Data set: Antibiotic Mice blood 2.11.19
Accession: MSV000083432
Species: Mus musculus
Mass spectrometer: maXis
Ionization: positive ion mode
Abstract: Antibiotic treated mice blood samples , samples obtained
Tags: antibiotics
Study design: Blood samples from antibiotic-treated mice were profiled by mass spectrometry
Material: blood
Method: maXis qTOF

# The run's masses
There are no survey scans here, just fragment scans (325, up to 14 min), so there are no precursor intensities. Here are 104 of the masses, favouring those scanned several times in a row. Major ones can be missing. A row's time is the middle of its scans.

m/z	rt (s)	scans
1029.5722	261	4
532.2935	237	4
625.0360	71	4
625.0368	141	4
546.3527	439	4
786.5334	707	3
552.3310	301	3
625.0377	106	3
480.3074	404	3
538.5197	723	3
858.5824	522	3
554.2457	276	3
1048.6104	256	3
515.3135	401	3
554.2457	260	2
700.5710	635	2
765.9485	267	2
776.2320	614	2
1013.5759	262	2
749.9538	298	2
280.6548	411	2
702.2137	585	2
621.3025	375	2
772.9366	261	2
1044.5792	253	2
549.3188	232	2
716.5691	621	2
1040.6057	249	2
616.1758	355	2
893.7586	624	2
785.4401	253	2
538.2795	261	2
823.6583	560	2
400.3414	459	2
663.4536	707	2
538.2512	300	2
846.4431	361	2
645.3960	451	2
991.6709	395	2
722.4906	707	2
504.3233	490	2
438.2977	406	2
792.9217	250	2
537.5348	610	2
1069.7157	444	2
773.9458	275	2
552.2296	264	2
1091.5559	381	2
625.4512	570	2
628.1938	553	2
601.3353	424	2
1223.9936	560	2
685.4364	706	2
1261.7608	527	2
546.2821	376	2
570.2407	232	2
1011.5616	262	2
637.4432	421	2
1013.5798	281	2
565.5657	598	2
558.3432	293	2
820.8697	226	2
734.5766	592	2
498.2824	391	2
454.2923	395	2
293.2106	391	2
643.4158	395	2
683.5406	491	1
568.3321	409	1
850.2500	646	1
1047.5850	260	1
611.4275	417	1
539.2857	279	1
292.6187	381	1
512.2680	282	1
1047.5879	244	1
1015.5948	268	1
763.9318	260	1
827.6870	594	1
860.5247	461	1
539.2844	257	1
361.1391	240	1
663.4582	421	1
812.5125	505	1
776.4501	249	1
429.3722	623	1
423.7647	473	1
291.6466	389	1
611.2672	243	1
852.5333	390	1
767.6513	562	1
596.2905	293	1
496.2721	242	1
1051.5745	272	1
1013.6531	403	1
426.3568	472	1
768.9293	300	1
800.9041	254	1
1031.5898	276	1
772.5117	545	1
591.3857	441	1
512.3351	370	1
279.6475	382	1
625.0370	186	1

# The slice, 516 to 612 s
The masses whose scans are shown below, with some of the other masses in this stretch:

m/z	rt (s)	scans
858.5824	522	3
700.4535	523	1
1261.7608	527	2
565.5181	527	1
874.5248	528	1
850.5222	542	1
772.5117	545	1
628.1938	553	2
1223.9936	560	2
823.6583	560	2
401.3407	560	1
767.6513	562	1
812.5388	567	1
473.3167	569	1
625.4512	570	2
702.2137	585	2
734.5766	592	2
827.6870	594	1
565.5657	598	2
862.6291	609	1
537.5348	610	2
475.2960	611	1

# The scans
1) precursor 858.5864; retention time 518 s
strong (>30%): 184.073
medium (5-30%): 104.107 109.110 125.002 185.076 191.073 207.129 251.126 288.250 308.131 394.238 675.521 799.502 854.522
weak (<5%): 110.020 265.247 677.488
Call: [M+H]+ of C46H84NO11P; a weak lead is CCCCCCCCC=CCCCCCCCC(=O)OCC(COP(=O)([O-])OCC[N+](C)(C)C)OC(=O)CCCC=CCC1C(O)CC(O)C1C=CC(O)CCCCC or something close to it. Class: Glycerophospholipids.
Annotated peaks:
  677.488: C40H70O6P+
  394.238: C25H32NO3+
  251.126: C14H19O4+
  184.073: C5H15NO4P+
  104.107: C5H14NO+

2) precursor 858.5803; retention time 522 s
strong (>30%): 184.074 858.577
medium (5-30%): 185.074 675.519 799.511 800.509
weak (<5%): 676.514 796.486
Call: Likely formula C46H84NO11P ([M+H]+, ion C46H85NO11P+). A better scan would help confirm this.
Annotated peaks:
  858.577: C46H85NO11P+ precursor
  800.509: C42H75NO11P+ loss of C4H10
  799.511: C43H76O11P+ loss of C3H9N
  676.514: C40H70NO7+
  675.519: C41H71O7+
  184.074: C5H15NO4P+

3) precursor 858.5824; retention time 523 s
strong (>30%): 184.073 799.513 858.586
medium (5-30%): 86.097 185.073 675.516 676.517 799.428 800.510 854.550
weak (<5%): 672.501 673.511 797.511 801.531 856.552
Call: Likely formula C46H84NO11P ([M+H]+, ion C46H85NO11P+). A better scan would help confirm this.
Annotated peaks:
  858.586: C46H85NO11P+ precursor
  799.513: C43H76O11P+ loss of C3H9N
  675.516: C41H71O7+
  184.073: C5H15NO4P+

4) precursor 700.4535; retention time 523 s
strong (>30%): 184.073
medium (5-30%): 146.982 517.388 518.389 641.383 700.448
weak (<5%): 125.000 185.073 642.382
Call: The ion is C35H68NNaO9P+. Class: Glycerophospholipids.
Annotated peaks:
  700.448: C35H68NNaO9P+ precursor
  517.388: C32H53O5+
  146.982: C2H5NaO4P+

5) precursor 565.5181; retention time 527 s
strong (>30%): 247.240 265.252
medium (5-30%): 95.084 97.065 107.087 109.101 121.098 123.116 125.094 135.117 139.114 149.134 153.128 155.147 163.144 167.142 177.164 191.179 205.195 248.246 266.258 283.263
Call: Best ion formula, uncertain: C36H69O4+. This spectrum alone may not be enough to confirm it.
Annotated peaks:
  283.263: C18H35O2+
  265.252: C18H33O+
  247.240: C18H31+
  205.195: C15H25+
  191.179: C14H23+
  167.142: C11H19O+
  153.128: C10H17O+
  135.117: C10H15+
  123.116: C9H15+
  109.101: C8H13+
  97.065: C6H9O+

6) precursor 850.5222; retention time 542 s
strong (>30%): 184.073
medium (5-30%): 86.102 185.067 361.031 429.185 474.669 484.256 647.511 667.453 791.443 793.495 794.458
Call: Probably PC 38:8;O3, C46H76NO11P, as [M+H]+.
Annotated peaks:
  794.458: C42H69NO11P+ loss of C4H8
  429.185: C31H25O2+
  361.031: C13H14O10P+
  184.073: C5H15NO4P+

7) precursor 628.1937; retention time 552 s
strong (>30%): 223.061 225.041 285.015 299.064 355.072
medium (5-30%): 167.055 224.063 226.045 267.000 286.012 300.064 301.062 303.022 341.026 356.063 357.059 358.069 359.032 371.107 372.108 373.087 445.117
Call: Reads as siloxane background ion. A better scan would help confirm this.

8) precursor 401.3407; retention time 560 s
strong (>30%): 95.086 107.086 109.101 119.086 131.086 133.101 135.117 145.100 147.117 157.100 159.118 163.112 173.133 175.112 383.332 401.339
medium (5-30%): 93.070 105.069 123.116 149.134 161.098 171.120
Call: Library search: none. Tentative formulas, best first: C27H45O2+, score 0.93. Under C27H45O2+: assigned product ions: 175.112 C12H15O+, 163.112 C11H15O+, 157.100 C12H13+, 147.117 C11H15+, 145.100 C11H13+, 135.117 C10H15+, 133.101 C10H13+, 131.086 C10H11+, 123.116 C9H15+, 119.086 C9H11+, 109.101 C8H13+, 107.086 C8H11+, 105.069 C8H9+, 95.086 C7H11+, 93.070 C7H9+.

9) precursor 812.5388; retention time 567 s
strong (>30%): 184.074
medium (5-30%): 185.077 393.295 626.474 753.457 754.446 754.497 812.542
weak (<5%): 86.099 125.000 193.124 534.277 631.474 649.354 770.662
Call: Best ion formula, uncertain: C44H79NO10P+. Class: Glycerophospholipids.
Annotated peaks:
  812.542: C44H79NO10P+ precursor
  754.497: C41H73NO9P+ loss of C3H6O
  184.074: C5H15NO4P+
  125.000: C2H6O4P+

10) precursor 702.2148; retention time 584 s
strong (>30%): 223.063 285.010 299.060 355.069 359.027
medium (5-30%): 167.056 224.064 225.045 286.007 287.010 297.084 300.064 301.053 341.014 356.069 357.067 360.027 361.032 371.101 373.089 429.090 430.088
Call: Reads as siloxane background ion.

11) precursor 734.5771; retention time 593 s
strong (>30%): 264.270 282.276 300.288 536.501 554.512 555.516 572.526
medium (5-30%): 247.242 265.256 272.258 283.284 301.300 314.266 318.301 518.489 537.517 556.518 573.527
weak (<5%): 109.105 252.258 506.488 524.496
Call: Likely formula C40H79NO10 ([M+H]+, ion C40H80NO10+). Class: Fatty Acyls. A better scan would help confirm this.
Annotated peaks:
  572.526: C34H70NO5+
  554.512: C34H68NO4+
  536.501: C34H66NO3+
  318.301: C18H40NO3+
  300.288: C18H38NO2+
  272.258: C16H34NO2+
  247.242: C18H31+

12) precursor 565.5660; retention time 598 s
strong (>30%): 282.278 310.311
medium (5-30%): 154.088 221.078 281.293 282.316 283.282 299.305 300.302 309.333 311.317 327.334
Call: [M+H]+ of C36H72N2O2; probably N-[2-(hexadecanoylamino)ethyl]octadecanamide, CCCCCCCCCCCCCCCCCC(=O)NCCNC(=O)CCCCCCCCCCCCCCC or a near isomer.
Annotated peaks:
  310.311: C20H40NO+
  299.305: C18H39N2O+
  282.316: C19H40N+
  282.278: C18H36NO+
  281.293: C18H37N2+

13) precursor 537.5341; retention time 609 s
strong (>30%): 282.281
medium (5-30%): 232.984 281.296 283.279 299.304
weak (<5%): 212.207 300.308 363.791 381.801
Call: Best ion formula, uncertain: C34H69N2O2+. This spectrum alone may not be enough to confirm it.

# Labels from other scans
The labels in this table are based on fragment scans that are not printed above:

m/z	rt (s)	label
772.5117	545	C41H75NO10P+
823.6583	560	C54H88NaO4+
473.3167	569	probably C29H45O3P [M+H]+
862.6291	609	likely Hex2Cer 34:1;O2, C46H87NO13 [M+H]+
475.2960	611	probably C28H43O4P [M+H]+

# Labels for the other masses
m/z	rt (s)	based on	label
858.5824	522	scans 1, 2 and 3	tentatively CCCCCCCCC=CCCCCCCCC(=O)OCC(COP(=O)([O-])OCC[N+](C)(C)C)OC(=O)CCCC=CCC1C(O)CC(O)C1C=CC(O)CCCCC or an isomer, C46H84NO11P [M+H]+
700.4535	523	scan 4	C35H68NNaO9P+
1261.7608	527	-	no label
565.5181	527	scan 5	tentatively C36H69O4+
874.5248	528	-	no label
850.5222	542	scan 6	likely PC 38:8;O3, C46H76NO11P [M+H]+
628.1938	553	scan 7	probably a siloxane background ion
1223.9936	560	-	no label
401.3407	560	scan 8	no label
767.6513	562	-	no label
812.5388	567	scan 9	tentatively C44H79NO10P+
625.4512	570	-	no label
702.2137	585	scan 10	probably a siloxane background ion
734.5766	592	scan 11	probably C40H79NO10 [M+H]+
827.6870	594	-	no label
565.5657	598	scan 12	likely N-[2-(hexadecanoylamino)ethyl]octadecanamide or an isomer, C36H72N2O2 [M+H]+, usually a lab contaminant
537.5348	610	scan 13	tentatively C34H69N2O2+